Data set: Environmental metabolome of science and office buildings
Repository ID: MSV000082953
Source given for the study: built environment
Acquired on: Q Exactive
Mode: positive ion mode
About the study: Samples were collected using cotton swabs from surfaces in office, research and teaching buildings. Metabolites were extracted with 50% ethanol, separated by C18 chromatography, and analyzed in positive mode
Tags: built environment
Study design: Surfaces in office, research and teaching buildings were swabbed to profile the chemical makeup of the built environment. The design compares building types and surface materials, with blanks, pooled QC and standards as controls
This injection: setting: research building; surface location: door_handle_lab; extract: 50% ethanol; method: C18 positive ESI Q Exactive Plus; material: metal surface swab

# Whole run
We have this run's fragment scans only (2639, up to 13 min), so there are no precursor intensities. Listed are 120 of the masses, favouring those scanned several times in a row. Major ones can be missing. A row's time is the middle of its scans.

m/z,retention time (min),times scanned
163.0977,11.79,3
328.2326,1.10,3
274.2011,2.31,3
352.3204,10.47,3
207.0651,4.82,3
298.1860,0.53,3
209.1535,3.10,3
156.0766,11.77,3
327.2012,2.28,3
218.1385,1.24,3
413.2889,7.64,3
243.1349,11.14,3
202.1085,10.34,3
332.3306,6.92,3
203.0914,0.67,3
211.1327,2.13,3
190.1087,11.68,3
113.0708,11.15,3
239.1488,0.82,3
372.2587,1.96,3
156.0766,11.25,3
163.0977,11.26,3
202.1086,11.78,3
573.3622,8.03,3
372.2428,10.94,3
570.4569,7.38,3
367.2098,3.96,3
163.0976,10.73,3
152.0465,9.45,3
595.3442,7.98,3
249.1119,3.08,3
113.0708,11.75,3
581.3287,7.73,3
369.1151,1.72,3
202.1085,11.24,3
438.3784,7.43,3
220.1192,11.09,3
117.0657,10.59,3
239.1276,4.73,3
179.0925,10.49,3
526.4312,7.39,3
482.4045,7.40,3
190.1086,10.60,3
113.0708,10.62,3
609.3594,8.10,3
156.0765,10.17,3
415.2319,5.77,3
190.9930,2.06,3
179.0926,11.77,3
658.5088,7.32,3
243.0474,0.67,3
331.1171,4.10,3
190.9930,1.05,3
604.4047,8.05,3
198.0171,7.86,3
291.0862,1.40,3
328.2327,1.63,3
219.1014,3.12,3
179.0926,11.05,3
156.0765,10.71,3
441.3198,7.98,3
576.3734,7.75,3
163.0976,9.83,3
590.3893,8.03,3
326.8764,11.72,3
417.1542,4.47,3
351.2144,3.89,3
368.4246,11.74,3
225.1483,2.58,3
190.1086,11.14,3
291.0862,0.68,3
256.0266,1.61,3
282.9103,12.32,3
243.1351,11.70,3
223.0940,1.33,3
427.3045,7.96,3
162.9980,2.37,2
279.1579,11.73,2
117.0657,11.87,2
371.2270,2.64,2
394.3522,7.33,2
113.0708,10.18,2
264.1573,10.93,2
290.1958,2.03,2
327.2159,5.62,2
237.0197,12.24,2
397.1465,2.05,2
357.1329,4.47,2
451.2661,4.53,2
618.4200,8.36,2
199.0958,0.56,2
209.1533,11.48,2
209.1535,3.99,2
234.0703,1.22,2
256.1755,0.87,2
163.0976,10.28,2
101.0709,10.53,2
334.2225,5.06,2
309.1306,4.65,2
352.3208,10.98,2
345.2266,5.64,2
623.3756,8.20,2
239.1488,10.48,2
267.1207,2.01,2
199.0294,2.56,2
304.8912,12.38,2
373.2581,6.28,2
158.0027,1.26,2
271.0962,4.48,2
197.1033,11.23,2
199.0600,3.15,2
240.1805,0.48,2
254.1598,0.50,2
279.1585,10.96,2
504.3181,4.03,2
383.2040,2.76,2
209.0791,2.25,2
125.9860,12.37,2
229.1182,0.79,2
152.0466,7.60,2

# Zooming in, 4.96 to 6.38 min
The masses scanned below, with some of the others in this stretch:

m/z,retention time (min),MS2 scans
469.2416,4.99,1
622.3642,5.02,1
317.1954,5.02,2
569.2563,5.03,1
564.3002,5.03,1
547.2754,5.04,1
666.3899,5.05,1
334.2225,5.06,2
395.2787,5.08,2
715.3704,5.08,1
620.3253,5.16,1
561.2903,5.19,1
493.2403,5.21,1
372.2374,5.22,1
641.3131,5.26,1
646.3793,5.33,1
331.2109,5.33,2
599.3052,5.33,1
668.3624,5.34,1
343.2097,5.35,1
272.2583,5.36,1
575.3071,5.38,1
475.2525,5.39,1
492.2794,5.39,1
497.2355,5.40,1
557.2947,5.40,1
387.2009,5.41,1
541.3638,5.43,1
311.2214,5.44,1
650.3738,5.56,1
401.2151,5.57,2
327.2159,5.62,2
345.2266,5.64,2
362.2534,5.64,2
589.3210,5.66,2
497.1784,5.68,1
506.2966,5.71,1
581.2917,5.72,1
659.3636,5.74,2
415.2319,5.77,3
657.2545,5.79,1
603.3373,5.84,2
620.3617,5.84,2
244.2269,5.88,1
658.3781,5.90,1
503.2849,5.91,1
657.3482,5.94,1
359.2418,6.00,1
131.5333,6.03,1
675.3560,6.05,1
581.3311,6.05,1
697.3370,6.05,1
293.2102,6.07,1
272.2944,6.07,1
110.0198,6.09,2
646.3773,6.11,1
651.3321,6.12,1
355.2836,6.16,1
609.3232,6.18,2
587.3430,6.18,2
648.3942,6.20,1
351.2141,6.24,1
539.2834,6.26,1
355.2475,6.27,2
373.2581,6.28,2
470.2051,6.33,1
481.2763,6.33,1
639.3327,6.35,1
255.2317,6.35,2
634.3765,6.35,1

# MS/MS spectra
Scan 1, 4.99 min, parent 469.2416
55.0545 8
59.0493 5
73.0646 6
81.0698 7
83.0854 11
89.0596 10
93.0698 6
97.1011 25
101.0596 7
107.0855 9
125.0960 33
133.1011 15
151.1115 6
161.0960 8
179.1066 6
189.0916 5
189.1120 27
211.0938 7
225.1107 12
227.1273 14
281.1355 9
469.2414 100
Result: Tentative composition C24H37O9+.
Peak assignments: 55.0545 C4H7+ | 59.0493 C3H7O+ | 73.0646 C4H9O+ | 81.0698 C6H9+ | 83.0854 C6H11+ | 89.0596 C4H9O2+ | 93.0698 C7H9+ | 97.1011 C7H13+ | 101.0596 C5H9O2+ | 107.0855 C8H11+ | 125.0960 C8H13O+ | 133.1011 C10H13+ | 151.1115 C10H15O+ | 161.0960 C11H13O+ | 179.1066 C11H15O2+ | 189.0916 C12H13O2+ | 189.1120 C9H17O4+ | 227.1273 C12H19O4+ | 469.2414 precursor

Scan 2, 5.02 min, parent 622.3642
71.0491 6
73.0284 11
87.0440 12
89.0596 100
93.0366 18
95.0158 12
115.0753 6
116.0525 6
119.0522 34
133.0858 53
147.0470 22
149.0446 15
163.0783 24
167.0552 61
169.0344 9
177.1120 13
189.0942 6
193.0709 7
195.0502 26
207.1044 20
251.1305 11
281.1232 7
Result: Small ions: 149.0446 C5H9O5+, 133.0858 C6H13O3+, 115.0753 C6H11O2+, 89.0596 C4H9O2+, 87.0440 C4H7O2+, 73.0284 C3H5O2+, 71.0491 C4H7O+. No confident formula. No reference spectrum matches.

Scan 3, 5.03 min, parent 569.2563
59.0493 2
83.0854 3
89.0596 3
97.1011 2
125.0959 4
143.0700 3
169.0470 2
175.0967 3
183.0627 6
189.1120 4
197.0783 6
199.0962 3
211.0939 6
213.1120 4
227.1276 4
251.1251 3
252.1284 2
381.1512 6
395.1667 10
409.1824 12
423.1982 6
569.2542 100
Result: Likely formula C26H42O12 ([M+Na]+, ion C26H42NaO12+).
Peak assignments: 59.0493 C3H7O+ | 83.0854 C6H11+ | 89.0596 C4H9O2+ | 97.1011 C7H13+ | 125.0959 C8H13O+ | 143.0700 C7H11O3+ | 169.0470 C6H10NaO4+ | 175.0967 C8H15O4+ | 183.0627 C7H12NaO4+ | 189.1120 C9H17O4+ | 197.0783 C8H14NaO4+ | 199.0962 C10H15O4+ | 211.0939 C9H16NaO4+ | 213.1120 C11H17O4+ | 227.1276 C12H19O4+ | 251.1251 C12H20NaO4+ | 381.1512 C17H26NaO8+ | 395.1667 C18H28NaO8+ | 409.1824 C19H30NaO8+ | 423.1982 C20H32NaO8+ | 569.2542 precursor

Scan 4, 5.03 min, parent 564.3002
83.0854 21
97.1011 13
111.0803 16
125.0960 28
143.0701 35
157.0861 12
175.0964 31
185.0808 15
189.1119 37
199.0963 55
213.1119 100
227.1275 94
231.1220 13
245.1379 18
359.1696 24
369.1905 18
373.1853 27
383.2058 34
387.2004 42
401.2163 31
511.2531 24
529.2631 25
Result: Comes out with scan 3, and together they fit one molecule, C26H42O12, as [M+Na]+ there and [M+NH4]+ here. So this ion is probably C26H46NO12+.
Peak assignments: 83.0854 C6H11+ | 97.1011 C7H13+ | 111.0803 C7H11O+ | 125.0960 C8H13O+ | 143.0701 C7H11O3+ | 157.0861 C8H13O3+ | 175.0964 C8H15O4+ | 185.0808 C9H13O4+ | 189.1119 C9H17O4+ | 199.0963 C10H15O4+ | 213.1119 C11H17O4+ | 227.1275 C12H19O4+ | 231.1220 C11H19O5+ | 245.1379 C12H21O5+ | 359.1696 C17H27O8+ | 369.1905 C19H29O7+ | 373.1853 C18H29O8+ | 383.2058 C20H31O7+ | 387.2004 C19H31O8+ | 401.2163 C20H33O8+ | 511.2531 C26H39O10+ (2 H2O + NH3 lost) | 529.2631 C26H41O11+ (H2O + NH3 lost)

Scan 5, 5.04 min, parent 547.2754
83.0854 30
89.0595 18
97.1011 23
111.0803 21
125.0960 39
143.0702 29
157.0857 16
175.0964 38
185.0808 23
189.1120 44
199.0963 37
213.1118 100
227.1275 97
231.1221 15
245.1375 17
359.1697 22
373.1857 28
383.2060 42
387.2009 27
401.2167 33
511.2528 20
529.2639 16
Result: Comes out with scan 3, and the two masses fit one molecule, C26H42O12, as [M+Na]+ there and [M+H]+ here. That would make the ion C26H43O12+.
Peak assignments: 83.0854 C6H11+ | 89.0595 C4H9O2+ | 97.1011 C7H13+ | 111.0803 C7H11O+ | 125.0960 C8H13O+ | 143.0702 C7H11O3+ | 157.0857 C8H13O3+ | 175.0964 C8H15O4+ | 185.0808 C9H13O4+ | 189.1120 C9H17O4+ | 199.0963 C10H15O4+ | 213.1118 C11H17O4+ | 227.1275 C12H19O4+ | 231.1221 C11H19O5+ | 245.1375 C12H21O5+ | 359.1697 C17H27O8+ | 373.1857 C18H29O8+ | 383.2060 C20H31O7+ | 387.2009 C19H31O8+ | 401.2167 C20H33O8+ | 511.2528 C26H39O10+ (2 H2O lost) | 529.2639 C26H41O11+ (H2O lost)

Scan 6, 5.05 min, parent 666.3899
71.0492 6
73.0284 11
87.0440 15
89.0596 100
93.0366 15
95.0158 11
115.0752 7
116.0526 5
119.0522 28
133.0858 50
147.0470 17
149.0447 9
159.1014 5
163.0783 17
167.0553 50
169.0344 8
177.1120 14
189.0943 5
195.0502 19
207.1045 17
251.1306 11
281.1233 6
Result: Small ions: 159.1014 C8H15O3+, 149.0447 C5H9O5+, 133.0858 C6H13O3+, 115.0752 C6H11O2+, 89.0596 C4H9O2+, 87.0440 C4H7O2+, 73.0284 C3H5O2+, 71.0492 C4H7O+. Formula candidates: C32H60NO11S+, score 0.09. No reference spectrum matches.

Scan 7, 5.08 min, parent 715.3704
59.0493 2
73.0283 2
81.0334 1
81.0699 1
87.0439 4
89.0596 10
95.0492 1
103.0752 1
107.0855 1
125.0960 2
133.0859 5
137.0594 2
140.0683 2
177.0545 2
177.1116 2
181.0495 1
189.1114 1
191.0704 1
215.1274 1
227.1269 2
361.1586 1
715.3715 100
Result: Small ions: 133.0859 C6H13O3+, 125.0960 C8H13O+, 107.0855 C8H11+, 103.0752 C5H11O2+, 95.0492 C6H7O+, 89.0596 C4H9O2+, 87.0439 C4H7O2+, 81.0699 C6H9+, 81.0334 C5H5O+, 73.0283 C3H5O2+, 59.0493 C3H7O+. Formula candidates: C39H55O12+, score 0.20. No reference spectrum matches.

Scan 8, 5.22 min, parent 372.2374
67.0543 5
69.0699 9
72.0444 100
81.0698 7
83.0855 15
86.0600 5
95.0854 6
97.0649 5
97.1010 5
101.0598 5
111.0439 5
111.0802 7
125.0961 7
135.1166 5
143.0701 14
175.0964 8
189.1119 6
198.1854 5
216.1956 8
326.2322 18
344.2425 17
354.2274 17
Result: Composition C19H34NO6+; not identified further.
Peak assignments: 67.0543 C5H7+ | 69.0699 C5H9+ | 72.0444 C3H6NO+ | 81.0698 C6H9+ | 83.0855 C6H11+ | 86.0600 C4H8NO+ | 95.0854 C7H11+ | 97.0649 C6H9O+ | 97.1010 C7H13+ | 101.0598 C5H9O2+ | 111.0439 C6H7O2+ | 111.0802 C7H11O+ | 125.0961 C8H13O+ | 135.1166 C10H15+ | 143.0701 C7H11O3+ | 175.0964 C8H15O4+ | 189.1119 C9H17O4+ | 198.1854 C12H24NO+ | 216.1956 C12H26NO2+ | 326.2322 C18H32NO4+ (CH2O2 lost) | 344.2425 C18H34NO5+ (CO lost) | 354.2274 C19H32NO5+ (H2O lost)

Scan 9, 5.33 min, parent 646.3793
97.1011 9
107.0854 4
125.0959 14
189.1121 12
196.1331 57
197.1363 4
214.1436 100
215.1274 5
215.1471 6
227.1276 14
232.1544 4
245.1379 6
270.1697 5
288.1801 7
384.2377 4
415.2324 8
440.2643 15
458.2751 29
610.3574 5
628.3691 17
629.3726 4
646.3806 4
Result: Composition C32H56NO12+; not identified further. Likely class: Glycerolipids.
Peak assignments: 97.1011 C7H13+ | 107.0854 C8H11+ | 125.0959 C8H13O+ | 189.1121 C9H17O4+ | 196.1331 C11H18NO2+ | 214.1436 C11H20NO3+ | 215.1274 C11H19O4+ | 227.1276 C12H19O4+ | 245.1379 C12H21O5+ | 270.1697 C14H24NO4+ | 288.1801 C14H26NO5+ | 384.2377 C20H34NO6+ | 415.2324 C21H35O8+ | 440.2643 C23H38NO7+ | 458.2751 C23H40NO8+ | 610.3574 C32H52NO10+ (2 H2O lost) | 628.3691 C32H54NO11+ (H2O lost) | 646.3806 precursor

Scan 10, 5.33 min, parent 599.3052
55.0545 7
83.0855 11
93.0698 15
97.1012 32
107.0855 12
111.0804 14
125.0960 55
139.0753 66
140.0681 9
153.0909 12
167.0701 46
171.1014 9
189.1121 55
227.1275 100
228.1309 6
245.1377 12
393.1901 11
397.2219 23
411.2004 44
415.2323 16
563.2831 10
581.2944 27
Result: Likely formula C30H46O12 ([M+H]+, ion C30H47O12+).
Peak assignments: 55.0545 C4H7+ | 83.0855 C6H11+ | 93.0698 C7H9+ | 97.1012 C7H13+ | 107.0855 C8H11+ | 111.0804 C7H11O+ | 125.0960 C8H13O+ | 139.0753 C8H11O2+ | 153.0909 C9H13O2+ | 167.0701 C9H11O3+ | 171.1014 C9H15O3+ | 189.1121 C9H17O4+ | 227.1275 C12H19O4+ | 245.1377 C12H21O5+ | 393.1901 C21H29O7+ | 397.2219 C21H33O7+ | 411.2004 C21H31O8+ | 415.2323 C21H35O8+ | 563.2831 C30H43O10+ (2 H2O lost) | 581.2944 C30H45O11+ (H2O lost)

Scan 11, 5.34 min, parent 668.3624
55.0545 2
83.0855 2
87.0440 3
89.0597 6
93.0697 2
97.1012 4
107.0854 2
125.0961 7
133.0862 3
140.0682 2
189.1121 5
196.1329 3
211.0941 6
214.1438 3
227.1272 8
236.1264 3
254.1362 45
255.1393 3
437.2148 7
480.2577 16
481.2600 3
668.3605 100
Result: Likely formula C32H55NO12 ([M+Na]+, ion C32H55NNaO12+). This ion alone may not settle the call.
Peak assignments: 83.0855 C6H11+ | 87.0440 C4H7O2+ | 89.0597 C4H9O2+ | 97.1012 C7H13+ | 107.0854 C8H11+ | 125.0961 C8H13O+ | 133.0862 C6H13O3+ | 140.0682 C5H11NNaO2+ | 189.1121 C9H17O4+ | 196.1329 C11H18NO2+ | 211.0941 C9H16NaO4+ | 214.1438 C11H20NO3+ | 227.1272 C12H19O4+ | 236.1264 C11H19NNaO3+ | 254.1362 C11H21NNaO4+ | 437.2148 C21H34NaO8+ | 668.3605 precursor

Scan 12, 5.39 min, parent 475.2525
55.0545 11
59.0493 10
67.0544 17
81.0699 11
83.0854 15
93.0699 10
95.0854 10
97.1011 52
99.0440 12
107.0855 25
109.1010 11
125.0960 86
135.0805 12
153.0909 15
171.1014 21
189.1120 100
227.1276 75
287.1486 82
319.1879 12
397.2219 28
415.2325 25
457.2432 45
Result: Tentative composition C22H36N4NaO6+. The call may need more than this one scan.
Peak assignments: 55.0545 C4H7+ | 59.0493 C3H7O+ | 67.0544 C5H7+ | 81.0699 C6H9+ | 83.0854 C6H11+ | 93.0699 C7H9+ | 95.0854 C7H11+ | 97.1011 C7H13+ | 99.0440 C5H7O2+ | 107.0855 C8H11+ | 109.1010 C8H13+ | 125.0960 C8H13O+ | 135.0805 C9H11O+ | 153.0909 C9H13O2+ | 171.1014 C9H15O3+ | 189.1120 C9H17O4+ | 227.1276 C12H19O4+ | 319.1879 C17H28NaO4+ | 457.2432 C22H34N4NaO5+ (H2O lost)

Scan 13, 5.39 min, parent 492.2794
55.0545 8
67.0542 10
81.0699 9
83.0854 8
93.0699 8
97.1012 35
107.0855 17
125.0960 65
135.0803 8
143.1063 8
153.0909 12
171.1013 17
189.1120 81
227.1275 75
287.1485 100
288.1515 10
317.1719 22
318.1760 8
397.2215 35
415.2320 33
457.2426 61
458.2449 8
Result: Losses from the precursor: H2O + NH3 to 457.2426. Formula candidates: C23H42NO10+, score 0.84. The first would be C23H38O10 as [M+NH4]+. If C23H42NO10+: assigned ions: 457.2426 C23H37O9+, 415.2320 C21H35O8+, 397.2215 C21H33O7+, 287.1485 C14H23O6+, 227.1275 C12H19O4+, 189.1120 C9H17O4+, 171.1013 C9H15O3+, 153.0909 C9H13O2+, 143.1063 C8H15O2+, 135.0803 C9H11O+, 125.0960 C8H13O+, 107.0855 C8H11+, 97.1012 C7H13+, 93.0699 C7H9+, 83.0854 C6H11+, 81.0699 C6H9+, 67.0542 C5H7+, 55.0545 C4H7+. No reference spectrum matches.

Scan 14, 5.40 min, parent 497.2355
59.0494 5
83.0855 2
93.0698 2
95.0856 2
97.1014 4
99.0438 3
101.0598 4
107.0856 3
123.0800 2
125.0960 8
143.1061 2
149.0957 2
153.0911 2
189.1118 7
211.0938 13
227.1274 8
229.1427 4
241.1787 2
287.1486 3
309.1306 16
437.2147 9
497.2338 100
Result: Losses from the precursor: C2H4O2 to 437.2147. Small ions: 153.0911 C9H13O2+, 149.0957 C10H13O+, 143.1061 C8H15O2+, 125.0960 C8H13O+, 123.0800 C8H11O+, 107.0856 C8H11+, 101.0598 C5H9O2+, 99.0438 C5H7O2+, 97.1014 C7H13+, 95.0856 C7H11+, 93.0698 C7H9+, 83.0855 C6H11+, 59.0494 C3H7O+. Formula candidates: C23H38NaO10+, score 0.15. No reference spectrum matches.

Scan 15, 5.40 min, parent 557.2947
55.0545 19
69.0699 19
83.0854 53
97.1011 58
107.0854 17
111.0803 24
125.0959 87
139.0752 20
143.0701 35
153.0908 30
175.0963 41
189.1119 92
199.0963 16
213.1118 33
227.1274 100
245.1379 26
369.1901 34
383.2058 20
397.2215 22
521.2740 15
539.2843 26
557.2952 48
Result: Composition C28H45O11+; not identified further.
Peak assignments: 55.0545 C4H7+ | 69.0699 C5H9+ | 83.0854 C6H11+ | 97.1011 C7H13+ | 107.0854 C8H11+ | 111.0803 C7H11O+ | 125.0959 C8H13O+ | 139.0752 C8H11O2+ | 143.0701 C7H11O3+ | 153.0908 C9H13O2+ | 175.0963 C8H15O4+ | 189.1119 C9H17O4+ | 199.0963 C10H15O4+ | 213.1118 C11H17O4+ | 227.1274 C12H19O4+ | 245.1379 C12H21O5+ | 369.1901 C19H29O7+ | 383.2058 C20H31O7+ | 397.2215 C21H33O7+ | 521.2740 C28H41O9+ (2 H2O lost) | 539.2843 C28H43O10+ (H2O lost) | 557.2952 precursor

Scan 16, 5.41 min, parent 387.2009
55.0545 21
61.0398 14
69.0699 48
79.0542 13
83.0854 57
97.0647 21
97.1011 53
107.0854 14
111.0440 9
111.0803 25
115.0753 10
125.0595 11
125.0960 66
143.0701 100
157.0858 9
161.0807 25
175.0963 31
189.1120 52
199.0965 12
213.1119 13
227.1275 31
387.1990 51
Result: Composition C19H31O8+; not identified further.
Peak assignments: 55.0545 C4H7+ | 69.0699 C5H9+ | 79.0542 C6H7+ | 83.0854 C6H11+ | 97.0647 C6H9O+ | 97.1011 C7H13+ | 107.0854 C8H11+ | 111.0440 C6H7O2+ | 111.0803 C7H11O+ | 115.0753 C6H11O2+ | 125.0595 C7H9O2+ | 125.0960 C8H13O+ | 143.0701 C7H11O3+ | 157.0858 C8H13O3+ | 161.0807 C7H13O4+ | 175.0963 C8H15O4+ | 189.1120 C9H17O4+ | 199.0965 C10H15O4+ | 213.1119 C11H17O4+ | 227.1275 C12H19O4+ | 387.1990 precursor

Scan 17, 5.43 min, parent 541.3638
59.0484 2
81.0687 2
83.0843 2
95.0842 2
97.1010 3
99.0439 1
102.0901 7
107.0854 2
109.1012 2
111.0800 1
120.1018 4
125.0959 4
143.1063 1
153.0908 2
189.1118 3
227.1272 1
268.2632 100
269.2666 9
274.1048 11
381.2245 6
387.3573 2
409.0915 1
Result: Tentative composition C32H49N2O5+.
Peak assignments: 125.0959 C8H13O+ | 268.2632 C17H34NO+

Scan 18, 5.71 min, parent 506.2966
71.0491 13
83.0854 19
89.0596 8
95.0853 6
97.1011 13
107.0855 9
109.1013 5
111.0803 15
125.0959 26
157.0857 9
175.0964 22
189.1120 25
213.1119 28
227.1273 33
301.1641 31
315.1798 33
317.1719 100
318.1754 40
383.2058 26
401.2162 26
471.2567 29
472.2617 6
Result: Small ions: 157.0857 C8H13O3+, 125.0959 C8H13O+, 111.0803 C7H11O+, 109.1013 C8H13+, 107.0855 C8H11+, 97.1011 C7H13+, 95.0853 C7H11+, 89.0596 C4H9O2+, 83.0854 C6H11+, 71.0491 C4H7O+. No confident formula. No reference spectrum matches.

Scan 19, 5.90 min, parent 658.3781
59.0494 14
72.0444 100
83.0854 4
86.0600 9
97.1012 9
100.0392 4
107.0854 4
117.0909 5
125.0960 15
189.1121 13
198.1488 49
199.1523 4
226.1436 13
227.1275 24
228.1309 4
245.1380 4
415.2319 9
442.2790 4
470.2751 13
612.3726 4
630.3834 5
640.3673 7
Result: Composition C33H56NO12+; not identified further. This ion alone may not settle the call.
Peak assignments: 59.0494 C3H7O+ | 72.0444 C3H6NO+ | 86.0600 C4H8NO+ | 97.1012 C7H13+ | 100.0392 C4H6NO2+ | 107.0854 C8H11+ | 117.0909 C6H13O2+ | 125.0960 C8H13O+ | 189.1121 C9H17O4+ | 198.1488 C11H20NO2+ | 226.1436 C12H20NO3+ | 227.1275 C12H19O4+ | 415.2319 C21H35O8+ | 470.2751 C24H40NO8+ | 612.3726 C32H54NO10+ (CH2O2 lost) | 630.3834 C32H56NO11+ (CO lost) | 640.3673 C33H54NO11+ (H2O lost)

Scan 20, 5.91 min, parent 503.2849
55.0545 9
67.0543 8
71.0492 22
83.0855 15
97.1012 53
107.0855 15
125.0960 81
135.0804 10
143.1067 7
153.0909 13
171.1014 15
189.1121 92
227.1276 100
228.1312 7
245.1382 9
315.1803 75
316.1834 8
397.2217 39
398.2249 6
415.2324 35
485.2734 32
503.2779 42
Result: Composition C25H43O10+; not identified further.
Peak assignments: 55.0545 C4H7+ | 67.0543 C5H7+ | 71.0492 C4H7O+ | 83.0855 C6H11+ | 97.1012 C7H13+ | 107.0855 C8H11+ | 125.0960 C8H13O+ | 135.0804 C9H11O+ | 143.1067 C8H15O2+ | 153.0909 C9H13O2+ | 171.1014 C9H15O3+ | 189.1121 C9H17O4+ | 227.1276 C12H19O4+ | 245.1382 C12H21O5+ | 315.1803 C16H27O6+ | 397.2217 C21H33O7+ | 415.2324 C21H35O8+ (C4H8O2 lost) | 485.2734 C25H41O9+ (H2O lost)

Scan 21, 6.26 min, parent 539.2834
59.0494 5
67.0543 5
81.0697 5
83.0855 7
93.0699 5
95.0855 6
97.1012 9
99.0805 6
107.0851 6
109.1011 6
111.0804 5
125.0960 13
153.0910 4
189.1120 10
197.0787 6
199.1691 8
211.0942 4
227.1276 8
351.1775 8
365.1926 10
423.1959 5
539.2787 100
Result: Small ions: 153.0910 C9H13O2+, 125.0960 C8H13O+, 111.0804 C7H11O+, 109.1011 C8H13+, 107.0851 C8H11+, 99.0805 C6H11O+, 97.1012 C7H13+, 95.0855 C7H11+, 93.0699 C7H9+, 83.0855 C6H11+, 81.0697 C6H9+, 67.0543 C5H7+, 59.0494 C3H7O+. No confident formula. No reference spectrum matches.

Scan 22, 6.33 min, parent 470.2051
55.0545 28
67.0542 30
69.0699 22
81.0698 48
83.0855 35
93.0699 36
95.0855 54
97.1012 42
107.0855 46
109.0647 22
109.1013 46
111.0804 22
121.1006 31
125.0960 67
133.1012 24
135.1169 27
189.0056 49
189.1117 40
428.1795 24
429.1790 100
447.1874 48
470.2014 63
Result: Formula candidates: C19H36NO10S+, score 0.80. If C19H36NO10S+: peaks explained: 429.1790 C17H33O10S+, 189.1117 C9H17O4+, 135.1169 C10H15+, 133.1012 C10H13+, 125.0960 C8H13O+, 121.1006 C9H13+, 111.0804 C7H11O+, 109.1013 C8H13+, 109.0647 C7H9O+, 107.0855 C8H11+, 97.1012 C7H13+, 95.0855 C7H11+, 93.0699 C7H9+, 83.0855 C6H11+, 81.0698 C6H9+, 69.0699 C5H9+, 67.0542 C5H7+, 55.0545 C4H7+. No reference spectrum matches.

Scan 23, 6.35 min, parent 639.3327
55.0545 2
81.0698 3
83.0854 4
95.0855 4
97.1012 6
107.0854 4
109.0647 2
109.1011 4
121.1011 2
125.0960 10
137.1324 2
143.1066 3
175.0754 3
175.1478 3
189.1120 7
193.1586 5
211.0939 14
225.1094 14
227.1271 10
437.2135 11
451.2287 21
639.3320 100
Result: Likely formula C31H52O12 ([M+Na]+, ion C31H52NaO12+). This ion alone may not settle the call.
Peak assignments: 55.0545 C4H7+ | 81.0698 C6H9+ | 83.0854 C6H11+ | 95.0855 C7H11+ | 97.1012 C7H13+ | 107.0854 C8H11+ | 109.0647 C7H9O+ | 109.1011 C8H13+ | 121.1011 C9H13+ | 125.0960 C8H13O+ | 137.1324 C10H17+ | 143.1066 C8H15O2+ | 175.0754 C11H11O2+ | 175.1478 C13H19+ | 189.1120 C9H17O4+ | 193.1586 C13H21O+ | 211.0939 C9H16NaO4+ | 225.1094 C10H18NaO4+ | 227.1271 C12H19O4+ | 437.2135 C21H34NaO8+ | 451.2287 C22H36NaO8+ | 639.3320 precursor

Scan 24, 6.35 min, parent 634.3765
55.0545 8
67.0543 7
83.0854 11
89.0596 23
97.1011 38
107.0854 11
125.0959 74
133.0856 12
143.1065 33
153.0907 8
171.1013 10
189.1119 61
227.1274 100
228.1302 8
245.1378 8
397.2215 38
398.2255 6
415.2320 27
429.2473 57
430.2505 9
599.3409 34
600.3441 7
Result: Elutes with scan 23, and together they fit one molecule, C31H52O12, as [M+Na]+ there and [M+NH4]+ here. That would make the ion C31H56NO12+.
Peak assignments: 55.0545 C4H7+ | 67.0543 C5H7+ | 83.0854 C6H11+ | 89.0596 C4H9O2+ | 97.1011 C7H13+ | 107.0854 C8H11+ | 125.0959 C8H13O+ | 133.0856 C6H13O3+ | 143.1065 C8H15O2+ | 153.0907 C9H13O2+ | 171.1013 C9H15O3+ | 189.1119 C9H17O4+ | 227.1274 C12H19O4+ | 245.1378 C12H21O5+ | 397.2215 C21H33O7+ | 415.2320 C21H35O8+ | 429.2473 C22H37O8+ | 599.3409 C31H51O11+ (H2O + NH3 lost)

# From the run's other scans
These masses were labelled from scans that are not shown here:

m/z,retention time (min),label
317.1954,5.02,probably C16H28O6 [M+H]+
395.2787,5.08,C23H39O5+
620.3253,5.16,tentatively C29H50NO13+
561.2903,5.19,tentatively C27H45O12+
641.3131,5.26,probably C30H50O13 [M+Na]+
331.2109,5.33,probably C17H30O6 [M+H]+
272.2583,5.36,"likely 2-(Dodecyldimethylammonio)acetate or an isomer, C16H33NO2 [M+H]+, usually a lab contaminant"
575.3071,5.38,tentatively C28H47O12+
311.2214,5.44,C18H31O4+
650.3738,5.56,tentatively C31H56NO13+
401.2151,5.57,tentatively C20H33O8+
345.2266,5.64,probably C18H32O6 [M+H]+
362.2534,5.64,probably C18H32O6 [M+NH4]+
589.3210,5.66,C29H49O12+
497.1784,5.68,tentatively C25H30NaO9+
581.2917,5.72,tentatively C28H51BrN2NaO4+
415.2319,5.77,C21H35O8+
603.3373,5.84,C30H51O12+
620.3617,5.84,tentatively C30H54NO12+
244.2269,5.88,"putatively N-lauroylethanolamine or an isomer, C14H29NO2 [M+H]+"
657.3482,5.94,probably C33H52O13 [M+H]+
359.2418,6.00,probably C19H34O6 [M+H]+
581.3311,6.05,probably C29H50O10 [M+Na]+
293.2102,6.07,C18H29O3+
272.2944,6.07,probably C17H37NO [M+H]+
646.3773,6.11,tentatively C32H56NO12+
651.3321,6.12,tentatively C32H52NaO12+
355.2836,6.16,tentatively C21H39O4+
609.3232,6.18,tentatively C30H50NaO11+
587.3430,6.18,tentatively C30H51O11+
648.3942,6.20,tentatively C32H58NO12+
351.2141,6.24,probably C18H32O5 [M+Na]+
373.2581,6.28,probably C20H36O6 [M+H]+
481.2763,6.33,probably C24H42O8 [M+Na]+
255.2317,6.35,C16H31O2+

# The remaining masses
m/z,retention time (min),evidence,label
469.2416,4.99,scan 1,tentatively C24H37O9+
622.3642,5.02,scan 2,unknown
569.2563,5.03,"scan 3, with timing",probably [M+Na]+ of the molecule that gives 564.3002 (C26H42O12)
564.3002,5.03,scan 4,probably C26H42O12 [M+NH4]+
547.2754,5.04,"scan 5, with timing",probably [M+H]+ of the molecule that gives 564.3002 (C26H42O12)
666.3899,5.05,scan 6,unknown
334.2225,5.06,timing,probably [M+NH4]+ of the molecule that gives 317.1954 (C16H28O6)
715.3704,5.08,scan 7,unknown
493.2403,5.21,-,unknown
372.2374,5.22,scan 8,C19H34NO6+
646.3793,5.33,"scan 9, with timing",probably [M+H]+ of the molecule that gives 668.3624 (C32H55NO12)
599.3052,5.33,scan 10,probably C30H46O12 [M+H]+
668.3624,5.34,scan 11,probably C32H55NO12 [M+Na]+
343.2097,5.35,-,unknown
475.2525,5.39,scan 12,tentatively C22H36N4NaO6+
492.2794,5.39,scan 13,unknown
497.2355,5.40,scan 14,unknown
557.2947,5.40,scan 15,C28H45O11+
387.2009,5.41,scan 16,C19H31O8+
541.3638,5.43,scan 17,tentatively C32H49N2O5+
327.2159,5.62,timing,probably [M+H-H2O]+ of the molecule that gives 345.2266 (C18H32O6)
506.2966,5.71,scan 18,unknown
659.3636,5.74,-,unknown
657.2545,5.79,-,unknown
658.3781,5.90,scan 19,probably C33H56NO12+
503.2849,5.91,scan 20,C25H43O10+
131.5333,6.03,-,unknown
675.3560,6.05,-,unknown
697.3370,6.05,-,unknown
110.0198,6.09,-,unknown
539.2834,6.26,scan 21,unknown
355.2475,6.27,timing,probably [M+H-H2O]+ of the molecule that gives 373.2581 (C20H36O6)
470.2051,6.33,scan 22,unknown
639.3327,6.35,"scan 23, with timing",probably [M+Na]+ of the molecule that gives 634.3765 (C31H52O12)
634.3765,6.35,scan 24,probably C31H52O12 [M+NH4]+

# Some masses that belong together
- At 5.02 min, 2 masses probably come from one molecule, C16H28O6: 317.1954 [M+H]+ and 334.2225 [M+NH4]+.
- At 5.03 min, 3 masses probably come from one molecule, C26H42O12: 564.3002 [M+NH4]+, 547.2754 [M+H]+ and 569.2563 [M+Na]+.
- At 5.34 min, 2 masses probably come from one molecule, C32H55NO12: 668.3624 [M+Na]+ and 646.3793 [M+H]+.
- At 5.64 min, 2 masses probably come from one molecule, C18H32O6: 345.2266 [M+H]+ and 327.2159 [M+H-H2O]+.
- At 6.28 min, 2 masses probably come from one molecule, C20H36O6: 373.2581 [M+H]+ and 355.2475 [M+H-H2O]+.
- At 6.35 min, 2 masses probably come from one molecule, C31H52O12: 634.3765 [M+NH4]+ and 639.3327 [M+Na]+.